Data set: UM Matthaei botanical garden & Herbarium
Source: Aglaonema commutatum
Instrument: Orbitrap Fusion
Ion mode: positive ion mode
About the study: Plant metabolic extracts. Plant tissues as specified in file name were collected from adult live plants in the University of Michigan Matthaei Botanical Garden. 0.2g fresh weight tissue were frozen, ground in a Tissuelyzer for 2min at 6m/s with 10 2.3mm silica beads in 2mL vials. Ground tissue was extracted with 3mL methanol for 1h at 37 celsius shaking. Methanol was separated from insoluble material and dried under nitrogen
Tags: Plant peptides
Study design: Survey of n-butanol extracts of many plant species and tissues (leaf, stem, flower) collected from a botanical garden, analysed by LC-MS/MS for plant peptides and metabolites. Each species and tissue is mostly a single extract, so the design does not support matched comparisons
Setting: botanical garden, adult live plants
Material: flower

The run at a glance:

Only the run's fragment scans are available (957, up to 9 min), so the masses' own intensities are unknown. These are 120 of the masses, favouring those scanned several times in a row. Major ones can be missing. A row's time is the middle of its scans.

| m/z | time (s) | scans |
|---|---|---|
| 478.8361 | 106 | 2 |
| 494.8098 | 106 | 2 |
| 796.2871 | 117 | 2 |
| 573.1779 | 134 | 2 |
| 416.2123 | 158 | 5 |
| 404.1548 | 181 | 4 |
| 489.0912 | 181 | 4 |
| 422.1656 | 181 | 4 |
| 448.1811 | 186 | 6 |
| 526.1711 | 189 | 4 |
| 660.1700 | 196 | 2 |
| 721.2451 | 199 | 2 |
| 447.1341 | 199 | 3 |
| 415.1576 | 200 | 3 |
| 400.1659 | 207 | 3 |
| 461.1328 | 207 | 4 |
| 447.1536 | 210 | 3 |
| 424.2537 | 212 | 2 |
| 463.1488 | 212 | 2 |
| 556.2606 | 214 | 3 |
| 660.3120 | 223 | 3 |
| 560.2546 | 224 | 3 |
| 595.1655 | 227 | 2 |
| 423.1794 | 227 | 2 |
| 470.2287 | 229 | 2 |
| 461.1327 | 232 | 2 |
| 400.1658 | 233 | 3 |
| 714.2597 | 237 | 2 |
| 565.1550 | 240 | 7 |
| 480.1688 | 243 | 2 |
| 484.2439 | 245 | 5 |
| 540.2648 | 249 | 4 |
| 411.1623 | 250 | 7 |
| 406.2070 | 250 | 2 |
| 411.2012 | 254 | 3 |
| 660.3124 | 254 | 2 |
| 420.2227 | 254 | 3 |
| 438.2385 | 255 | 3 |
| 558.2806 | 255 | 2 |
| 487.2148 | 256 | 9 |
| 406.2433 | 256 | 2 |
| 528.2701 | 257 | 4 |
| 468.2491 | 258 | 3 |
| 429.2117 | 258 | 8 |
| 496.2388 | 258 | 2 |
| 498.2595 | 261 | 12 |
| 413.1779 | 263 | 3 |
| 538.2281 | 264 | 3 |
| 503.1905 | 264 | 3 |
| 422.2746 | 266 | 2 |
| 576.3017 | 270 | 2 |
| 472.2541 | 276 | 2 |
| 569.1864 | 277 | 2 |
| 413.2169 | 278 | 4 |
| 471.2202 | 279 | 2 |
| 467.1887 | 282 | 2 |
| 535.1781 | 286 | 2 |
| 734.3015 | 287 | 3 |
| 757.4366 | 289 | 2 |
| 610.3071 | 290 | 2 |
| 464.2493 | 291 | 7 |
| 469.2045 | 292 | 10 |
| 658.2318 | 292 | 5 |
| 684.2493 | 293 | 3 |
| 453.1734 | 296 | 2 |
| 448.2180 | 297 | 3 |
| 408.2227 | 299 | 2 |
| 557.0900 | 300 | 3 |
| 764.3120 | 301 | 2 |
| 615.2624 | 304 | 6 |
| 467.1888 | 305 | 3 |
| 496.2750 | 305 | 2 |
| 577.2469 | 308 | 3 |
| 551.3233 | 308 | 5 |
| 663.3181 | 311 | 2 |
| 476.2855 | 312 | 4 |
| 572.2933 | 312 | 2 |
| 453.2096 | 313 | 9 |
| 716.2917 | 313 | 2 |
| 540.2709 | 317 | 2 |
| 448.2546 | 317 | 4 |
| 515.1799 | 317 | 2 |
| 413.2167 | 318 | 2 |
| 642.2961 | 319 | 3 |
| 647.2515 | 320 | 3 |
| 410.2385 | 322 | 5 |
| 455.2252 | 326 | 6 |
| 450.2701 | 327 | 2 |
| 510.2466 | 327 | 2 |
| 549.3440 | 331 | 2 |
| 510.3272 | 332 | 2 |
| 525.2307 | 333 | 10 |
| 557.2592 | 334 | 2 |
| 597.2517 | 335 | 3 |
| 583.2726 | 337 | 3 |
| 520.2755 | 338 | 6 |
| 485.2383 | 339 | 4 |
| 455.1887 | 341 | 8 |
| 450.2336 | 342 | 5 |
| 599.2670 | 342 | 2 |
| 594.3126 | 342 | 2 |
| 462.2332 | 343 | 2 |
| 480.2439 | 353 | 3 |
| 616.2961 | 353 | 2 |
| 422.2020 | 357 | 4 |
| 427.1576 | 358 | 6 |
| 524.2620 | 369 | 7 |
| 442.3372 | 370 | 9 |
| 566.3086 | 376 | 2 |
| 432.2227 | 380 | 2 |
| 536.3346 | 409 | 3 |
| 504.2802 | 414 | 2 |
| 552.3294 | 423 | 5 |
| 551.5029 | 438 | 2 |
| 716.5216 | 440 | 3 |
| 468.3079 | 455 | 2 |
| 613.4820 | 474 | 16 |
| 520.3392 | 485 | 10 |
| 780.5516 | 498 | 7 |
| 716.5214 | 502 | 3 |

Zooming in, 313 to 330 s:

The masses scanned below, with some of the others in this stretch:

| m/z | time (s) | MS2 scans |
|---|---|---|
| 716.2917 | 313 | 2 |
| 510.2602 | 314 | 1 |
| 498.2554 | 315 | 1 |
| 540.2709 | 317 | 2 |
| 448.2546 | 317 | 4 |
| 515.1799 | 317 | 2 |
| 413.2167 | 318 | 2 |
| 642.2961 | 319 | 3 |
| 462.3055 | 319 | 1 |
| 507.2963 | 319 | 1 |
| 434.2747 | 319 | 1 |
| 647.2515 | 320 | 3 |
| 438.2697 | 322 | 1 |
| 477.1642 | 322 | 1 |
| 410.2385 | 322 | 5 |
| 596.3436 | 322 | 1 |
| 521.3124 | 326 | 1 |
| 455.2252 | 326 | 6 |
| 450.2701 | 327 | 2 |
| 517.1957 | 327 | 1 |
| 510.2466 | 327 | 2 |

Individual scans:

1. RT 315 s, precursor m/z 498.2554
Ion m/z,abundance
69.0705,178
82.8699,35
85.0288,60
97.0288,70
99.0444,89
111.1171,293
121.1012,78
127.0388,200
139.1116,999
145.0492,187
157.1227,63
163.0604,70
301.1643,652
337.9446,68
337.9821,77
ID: Fragments: 301.1643 C15H25O6+, 139.1116 C9H15O+. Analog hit: Glucopyranoside, alpha-D-glucopyranosyl, 3-(2-methylpropanoate) | CC(C)C(=O)OC1C(O)C(CO)OC(OC2OC(CO)C(O)C(O)C2O)C1O | [M+NH4]+ | delta +68.0626 | +C5H8. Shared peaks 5, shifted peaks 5. Ion C21H40NO12+, neutral C21H36O12. The scaffold is a hypothesis.

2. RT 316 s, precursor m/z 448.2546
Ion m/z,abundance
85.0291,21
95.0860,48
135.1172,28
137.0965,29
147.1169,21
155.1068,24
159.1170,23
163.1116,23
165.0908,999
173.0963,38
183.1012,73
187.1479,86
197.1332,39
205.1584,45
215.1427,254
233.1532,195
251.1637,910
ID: Fragments: 251.1637 C15H23O3+, 233.1532 C15H21O2+, 215.1427 C15H19O+, 165.0908 C10H13O2+. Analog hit: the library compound | CC1=C(COC2OC(CO)C(O)C(O)C2O)C(C(CO)C(=O)O)CC1 | [M+NH4]+ | delta +68.0626 | +C5H8. (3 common, 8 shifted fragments) So [M+NH4]+ of C21H34O9. The formula is firmer than the structure.

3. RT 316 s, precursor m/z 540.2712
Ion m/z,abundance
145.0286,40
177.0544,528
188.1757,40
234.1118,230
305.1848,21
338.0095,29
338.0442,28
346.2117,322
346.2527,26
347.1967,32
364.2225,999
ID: Fragments: 364.2225 C19H30N3O4+, 346.2117 C19H28N3O3+, 234.1118 C13H16NO3+, 177.0544 C10H9O3+. Likely formula C29H37N3O7 ([M+H]+, ion C29H38N3O7+). (p = 0.97). Likely class: Cinnamic acids and derivatives.
Possible structures for C29H37N3O7 [M+H]+ (probability): COc1cc(C=CC(=O)NCCCCN(CCCNC(C)=O)C(=O)C=Cc2ccc(O)c(OC)c2)ccc1O 16%; COc1cc(C=CC(=O)NCCCN(CCCCNC(C)=O)C(=O)C=Cc2ccc(O)c(OC)c2)ccc1O (in silico) 12%; COc1cc(C=CC(=O)N(CCCCNCCCNC(C)=O)C(=O)C=Cc2ccc(O)c(OC)c2)ccc1O (in silico) 4%; other 68%

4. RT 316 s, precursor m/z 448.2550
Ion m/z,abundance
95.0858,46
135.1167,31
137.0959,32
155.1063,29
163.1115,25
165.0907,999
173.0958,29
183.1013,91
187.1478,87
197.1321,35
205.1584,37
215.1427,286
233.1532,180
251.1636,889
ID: Assigned product ions: 251.1636 C15H23O3+, 165.0907 C10H13O2+. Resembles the [M+NH4]+ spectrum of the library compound (CC1=C(COC2OC(CO)C(O)C(O)C2O)C(C(CO)C(=O)O)CC1, m/z 380.1915); the precursor differs by +C5H8. (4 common, 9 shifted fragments) Formula C21H34O9, [M+NH4]+. The formula is firmer than the structure.

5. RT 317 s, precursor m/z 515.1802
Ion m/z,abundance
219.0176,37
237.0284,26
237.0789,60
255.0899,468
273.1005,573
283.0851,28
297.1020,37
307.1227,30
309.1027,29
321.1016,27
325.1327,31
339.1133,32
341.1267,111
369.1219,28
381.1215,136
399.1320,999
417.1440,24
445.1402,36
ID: Candidate ion formulas, none certain: C29H27N2O7+, score 0.11.

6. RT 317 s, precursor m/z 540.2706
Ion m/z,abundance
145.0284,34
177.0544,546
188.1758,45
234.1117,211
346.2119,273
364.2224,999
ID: Peaks explained: 364.2224 C19H30N3O4+, 346.2119 C19H28N3O3+, 234.1117 C13H16NO3+, 188.1758 C9H22N3O+, 177.0544 C10H9O3+. Likely formula C29H37N3O7 ([M+H]+, ion C29H38N3O7+). (p = 0.98). Likely class: Cinnamic acids and derivatives.
Possible structures for C29H37N3O7 [M+H]+ (probability): COc1cc(C=CC(=O)NCCCCN(CCCNC(C)=O)C(=O)C=Cc2ccc(O)c(OC)c2)ccc1O 16%; COc1cc(C=CC(=O)NCCCN(CCCCNC(C)=O)C(=O)C=Cc2ccc(O)c(OC)c2)ccc1O (in silico) 12%; COc1cc(C=CC(=O)N(CCCCNCCCNC(C)=O)C(=O)C=Cc2ccc(O)c(OC)c2)ccc1O (in silico) 4%; other 68%

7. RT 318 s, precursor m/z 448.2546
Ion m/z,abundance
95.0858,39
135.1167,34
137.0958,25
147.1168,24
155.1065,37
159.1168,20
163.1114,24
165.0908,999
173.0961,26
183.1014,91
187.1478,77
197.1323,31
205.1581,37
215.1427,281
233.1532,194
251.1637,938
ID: Fragment formulas: 251.1637 C15H23O3+, 233.1532 C15H21O2+, 215.1427 C15H19O+, 165.0908 C10H13O2+. Level 3: related to the [M+NH4]+ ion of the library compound, CC1=C(COC2OC(CO)C(O)C(O)C2O)C(C(CO)C(=O)O)CC1, with +C5H8 (+68.0626 Da). 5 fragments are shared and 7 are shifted. Ion C21H38NO9+, neutral C21H34O9. The formula is firmer than the structure.

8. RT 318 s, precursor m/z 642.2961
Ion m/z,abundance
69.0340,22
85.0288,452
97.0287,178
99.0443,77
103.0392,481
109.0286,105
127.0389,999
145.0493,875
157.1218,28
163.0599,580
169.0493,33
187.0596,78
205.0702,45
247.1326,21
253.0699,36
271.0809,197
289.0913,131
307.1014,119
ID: Fragment formulas: 163.0599 C6H11O5+, 145.0493 C6H9O4+, 127.0389 C6H7O3+, 103.0392 C4H7O3+. Likely formula C27H44O16 ([M+NH4]+, ion C27H48NO16+). (p = 0.99)

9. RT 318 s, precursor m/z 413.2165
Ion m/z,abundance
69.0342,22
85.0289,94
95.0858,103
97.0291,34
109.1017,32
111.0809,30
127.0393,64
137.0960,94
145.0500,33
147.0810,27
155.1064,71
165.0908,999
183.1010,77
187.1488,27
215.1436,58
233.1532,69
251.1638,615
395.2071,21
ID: Assigned product ions: 251.1638 C15H23O3+, 165.0908 C10H13O2+. Likely formula C21H32O8 ([M+H]+, ion C21H33O8+). (p = 0.86)

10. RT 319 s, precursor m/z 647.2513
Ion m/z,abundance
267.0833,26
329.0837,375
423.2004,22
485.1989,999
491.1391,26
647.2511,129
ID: Elutes with scan 8, and the two masses fit one molecule, C27H44O16, as [M+NH4]+ there and [M+Na]+ here. The ion is then C27H44NaO16+.

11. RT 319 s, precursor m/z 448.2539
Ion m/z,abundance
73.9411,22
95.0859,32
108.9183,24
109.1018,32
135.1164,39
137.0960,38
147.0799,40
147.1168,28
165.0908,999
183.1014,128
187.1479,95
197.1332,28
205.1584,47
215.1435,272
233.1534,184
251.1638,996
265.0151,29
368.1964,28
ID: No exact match. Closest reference: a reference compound, CC1=C(COC2OC(CO)C(O)C(O)C2O)C(C(CO)C(=O)O)CC1 ([M+NH4]+ 380.1915), shifted by +68.0626 (+C5H8). (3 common, 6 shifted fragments) Ion C21H38NO9+, neutral C21H34O9. The scaffold is a hypothesis.

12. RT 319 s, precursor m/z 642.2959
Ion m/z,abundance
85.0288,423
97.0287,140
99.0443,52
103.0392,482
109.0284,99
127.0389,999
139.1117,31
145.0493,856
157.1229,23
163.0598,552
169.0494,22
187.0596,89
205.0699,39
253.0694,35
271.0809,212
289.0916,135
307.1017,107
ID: Fragments: 163.0598 C6H11O5+, 145.0493 C6H9O4+, 127.0389 C6H7O3+. Likely formula C27H44O16 ([M+NH4]+, ion C27H48NO16+). (p = 0.99)

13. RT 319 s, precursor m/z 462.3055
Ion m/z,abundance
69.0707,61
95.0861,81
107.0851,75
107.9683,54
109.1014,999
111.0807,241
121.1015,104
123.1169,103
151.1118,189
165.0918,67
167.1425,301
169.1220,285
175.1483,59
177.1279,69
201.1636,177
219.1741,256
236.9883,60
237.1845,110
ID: Peaks explained: 167.1425 C11H19O+, 109.1014 C8H13+. Best ion formula, uncertain: C23H44NO8+. (p = 0.70)

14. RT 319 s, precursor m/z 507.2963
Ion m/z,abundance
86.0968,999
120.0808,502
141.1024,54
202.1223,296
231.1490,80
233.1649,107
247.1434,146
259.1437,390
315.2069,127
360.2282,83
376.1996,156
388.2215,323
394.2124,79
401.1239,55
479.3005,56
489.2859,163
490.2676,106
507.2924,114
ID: Assigned product ions: 388.2215 C21H30N3O4+, 259.1437 C15H19N2O2+, 120.0808 C8H10N+, 86.0968 C5H12N+. Likely formula C29H38N4O4 ([M+H]+, ion C29H39N4O4+). (p = 0.98). Likely class: Carboxylic acids and derivatives.
Possible structures (probability): CCC(C)C1NC(=O)C(NC(=O)C(N)Cc2ccccc2)C(C(C)C)Oc2ccc(cc2)C=CNC1=O as [M+H]+ (in silico) 6%; CC(C)CC1NC(=O)C(NC(=O)C(N)Cc2ccccc2)C(C(C)C)Oc2ccc(cc2)C(O)CNC1=O as [M+H-H2O]+ 4%; other 90%

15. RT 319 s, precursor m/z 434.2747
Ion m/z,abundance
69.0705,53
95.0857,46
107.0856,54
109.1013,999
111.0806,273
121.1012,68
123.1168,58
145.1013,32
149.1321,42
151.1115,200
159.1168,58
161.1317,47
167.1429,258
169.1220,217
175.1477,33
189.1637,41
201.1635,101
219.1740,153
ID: Fragment formulas: 167.1429 C11H19O+, 111.0806 C7H11O+, 109.1013 C8H13+. Likely formula C21H36O8 ([M+NH4]+, ion C21H40NO8+). (p = 0.99)

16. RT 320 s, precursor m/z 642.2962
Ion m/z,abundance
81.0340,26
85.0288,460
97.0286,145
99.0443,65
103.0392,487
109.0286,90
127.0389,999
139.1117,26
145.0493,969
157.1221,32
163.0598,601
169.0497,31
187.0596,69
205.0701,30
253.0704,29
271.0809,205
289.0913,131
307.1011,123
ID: Likely formula C27H44O16 ([M+NH4]+, ion C27H48NO16+). (p = 0.99)

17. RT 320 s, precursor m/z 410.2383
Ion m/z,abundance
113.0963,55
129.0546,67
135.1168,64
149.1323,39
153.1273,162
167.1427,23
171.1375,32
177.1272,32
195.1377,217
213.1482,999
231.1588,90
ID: Fragments: 213.1482 C12H21O3+, 195.1377 C12H19O2+, 153.1273 C10H17O+. Likely formula C18H32O9 ([M+NH4]+, ion C18H36NO9+). (p = 0.96) Likely class: Fatty Acyls.

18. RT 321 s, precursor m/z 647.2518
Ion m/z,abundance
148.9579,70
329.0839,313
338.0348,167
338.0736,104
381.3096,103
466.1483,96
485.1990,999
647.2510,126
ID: Comes out with scan 8, and together they fit one molecule, C27H44O16, as [M+NH4]+ there and [M+Na]+ here. The ion is then C27H44NaO16+.

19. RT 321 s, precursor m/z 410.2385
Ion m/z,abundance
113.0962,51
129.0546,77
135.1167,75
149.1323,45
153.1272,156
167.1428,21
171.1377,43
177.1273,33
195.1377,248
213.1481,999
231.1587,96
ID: Fragments: 231.1587 C12H23O4+, 213.1481 C12H21O3+, 195.1377 C12H19O2+, 153.1272 C10H17O+. Likely formula C18H32O9 ([M+NH4]+, ion C18H36NO9+). (p = 0.96) Likely class: Fatty Acyls.

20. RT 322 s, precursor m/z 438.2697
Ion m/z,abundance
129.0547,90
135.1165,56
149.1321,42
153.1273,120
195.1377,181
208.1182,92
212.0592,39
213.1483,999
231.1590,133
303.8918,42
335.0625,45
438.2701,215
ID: Candidate ion formulas, none certain: C20H40NO9+, score 0.85. The first would be C20H36O9 as [M+NH4]+. Under C20H40NO9+: peaks explained: 231.1590 C12H23O4+, 213.1483 C12H21O3+, 195.1377 C12H19O2+.

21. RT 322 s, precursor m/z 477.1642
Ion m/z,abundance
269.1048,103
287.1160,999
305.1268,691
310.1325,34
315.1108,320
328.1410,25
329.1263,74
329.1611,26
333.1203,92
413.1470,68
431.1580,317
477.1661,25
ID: Precursor loses CH2O2 to 431.1580, C6H10O5 to 315.1108. Candidate ion formulas, none certain: C18H29N4O9S+, score 0.13; C19H30N2O10P+, score 0.10.

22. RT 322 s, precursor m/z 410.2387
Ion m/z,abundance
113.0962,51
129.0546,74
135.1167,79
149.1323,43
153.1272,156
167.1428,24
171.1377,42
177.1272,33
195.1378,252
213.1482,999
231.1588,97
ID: Fragments: 213.1482 C12H21O3+, 195.1378 C12H19O2+. Likely formula C18H32O9 ([M+NH4]+, ion C18H36NO9+). (p = 0.96) Likely class: Fatty Acyls.

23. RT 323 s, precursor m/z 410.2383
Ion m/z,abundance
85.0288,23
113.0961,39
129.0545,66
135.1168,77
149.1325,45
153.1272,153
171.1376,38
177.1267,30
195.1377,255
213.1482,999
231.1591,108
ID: Assigned product ions: 231.1591 C12H23O4+, 213.1482 C12H21O3+, 195.1377 C12H19O2+, 153.1272 C10H17O+. Likely formula C18H32O9 ([M+NH4]+, ion C18H36NO9+). (p = 0.96) Likely class: Fatty Acyls.

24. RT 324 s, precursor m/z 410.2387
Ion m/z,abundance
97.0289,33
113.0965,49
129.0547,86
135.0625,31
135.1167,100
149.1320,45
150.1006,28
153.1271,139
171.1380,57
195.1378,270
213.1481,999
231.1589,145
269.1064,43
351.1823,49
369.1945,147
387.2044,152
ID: Peaks explained: 231.1589 C12H23O4+, 213.1481 C12H21O3+, 195.1378 C12H19O2+. Likely formula C18H32O9 ([M+NH4]+, ion C18H36NO9+). (p = 0.94) Likely class: Fatty Acyls.

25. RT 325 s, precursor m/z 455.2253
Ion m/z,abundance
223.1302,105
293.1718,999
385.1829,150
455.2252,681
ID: Peaks explained: 385.1829 C17H30NaO8+, 293.1718 C15H26NaO4+, 223.1302 C11H20NaO3+. Likely formula C21H36O9 ([M+Na]+, ion C21H36NaO9+). (p = 0.96).
Possible structures for C21H36O9 [M+Na]+ (probability): Glucosyl (2E,6E,10x)-10,11-dihydroxy-2,6-farnesadienoate, CC(=CC(=O)OC1OC(CO)C(O)C(O)C1O)CCC=C(C)CCC(O)C(C)(C)O 13%; other 87%

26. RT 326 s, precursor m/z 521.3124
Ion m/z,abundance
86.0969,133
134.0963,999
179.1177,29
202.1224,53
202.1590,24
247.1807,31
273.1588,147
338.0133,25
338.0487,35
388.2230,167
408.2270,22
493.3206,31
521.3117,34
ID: Fragments: 388.2230 C21H30N3O4+, 273.1588 C16H21N2O2+, 202.1224 C13H16NO+, 134.0963 C9H12N+, 86.0969 C5H12N+. Likely formula C30H40N4O4 ([M+H]+, ion C30H41N4O4+). (p = 0.86).
Possible structures for C30H40N4O4 [M+H]+ (probability): Sanjoinine B, CCC(C)C1NC(=O)C(NC(=O)C(Cc2ccccc2)NC)C(C(C)C)Oc2ccc(cc2)C=CNC1=O 17%; CNC(Cc1ccccc1)C(=O)NC1C(=O)NC(CC(C)C)C(=O)NC=Cc2ccc(cc2)OC1C(C)C 11%; other 72%

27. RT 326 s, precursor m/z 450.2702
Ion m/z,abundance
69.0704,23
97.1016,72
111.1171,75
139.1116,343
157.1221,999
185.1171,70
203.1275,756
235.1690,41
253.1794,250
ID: Comes out with scan 25, and the two masses fit one molecule, C21H36O9, as [M+Na]+ there and [M+NH4]+ here. So this ion is probably C21H40NO9+.

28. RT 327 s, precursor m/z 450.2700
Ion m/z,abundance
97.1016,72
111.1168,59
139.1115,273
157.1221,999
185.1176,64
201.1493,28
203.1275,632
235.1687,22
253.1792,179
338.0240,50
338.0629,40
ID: Appears at about the same time as scan 25, and together they fit one molecule, C21H36O9, as [M+Na]+ there and [M+NH4]+ here. The ion is then C21H40NO9+.

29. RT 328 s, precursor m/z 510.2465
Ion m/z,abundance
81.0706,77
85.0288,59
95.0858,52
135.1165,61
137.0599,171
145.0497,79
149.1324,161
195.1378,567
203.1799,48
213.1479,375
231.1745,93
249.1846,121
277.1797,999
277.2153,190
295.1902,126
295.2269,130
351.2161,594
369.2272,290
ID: Precursor loses C2H8NO4P to 369.2272. By mass alone: 149.1324 C11H17+, 145.0497 C6H9O4+, 135.1165 C10H15+, 95.0858 C7H11+, 85.0288 C4H5O2+. Candidate ion formulas, none certain: C22H41NO10P+, score 0.35.

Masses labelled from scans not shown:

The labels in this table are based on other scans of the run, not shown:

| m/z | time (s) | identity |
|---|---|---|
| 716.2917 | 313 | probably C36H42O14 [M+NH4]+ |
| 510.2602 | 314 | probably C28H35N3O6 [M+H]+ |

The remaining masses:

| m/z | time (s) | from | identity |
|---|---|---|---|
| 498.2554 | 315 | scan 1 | probably C21H36O12 [M+NH4]+ |
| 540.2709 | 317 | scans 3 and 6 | probably C29H37N3O7 [M+H]+ |
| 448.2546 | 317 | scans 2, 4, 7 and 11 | probably C21H34O9 [M+NH4]+ |
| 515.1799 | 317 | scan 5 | not assigned |
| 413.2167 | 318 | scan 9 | probably C21H32O8 [M+H]+ |
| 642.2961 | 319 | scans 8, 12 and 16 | probably C27H44O16 [M+NH4]+ |
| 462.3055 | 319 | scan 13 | tentatively C23H44NO8+ |
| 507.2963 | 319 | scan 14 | probably C29H38N4O4 [M+H]+ |
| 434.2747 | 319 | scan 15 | probably C21H36O8 [M+NH4]+ |
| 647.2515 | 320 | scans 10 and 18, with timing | probably [M+Na]+ of the molecule that gives 642.2961 (C27H44O16) |
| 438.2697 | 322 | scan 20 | not assigned |
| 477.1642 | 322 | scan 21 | not assigned |
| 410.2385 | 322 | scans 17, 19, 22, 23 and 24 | probably C18H32O9 [M+NH4]+ |
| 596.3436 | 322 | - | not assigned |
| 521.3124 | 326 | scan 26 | probably C30H40N4O4 [M+H]+ |
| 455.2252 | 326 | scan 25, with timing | probably [M+Na]+ of the molecule that gives 450.2701 (C21H36O9) |
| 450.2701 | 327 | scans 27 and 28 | probably C21H36O9 [M+NH4]+ |
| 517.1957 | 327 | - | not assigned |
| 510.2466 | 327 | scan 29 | not assigned |

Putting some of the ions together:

- At 319 s, 2 masses probably come from one molecule, C27H44O16: 642.2961 [M+NH4]+ and 647.2515 [M+Na]+.
- At 327 s, 2 masses probably come from one molecule, C21H36O9: 450.2701 [M+NH4]+ and 455.2252 [M+Na]+.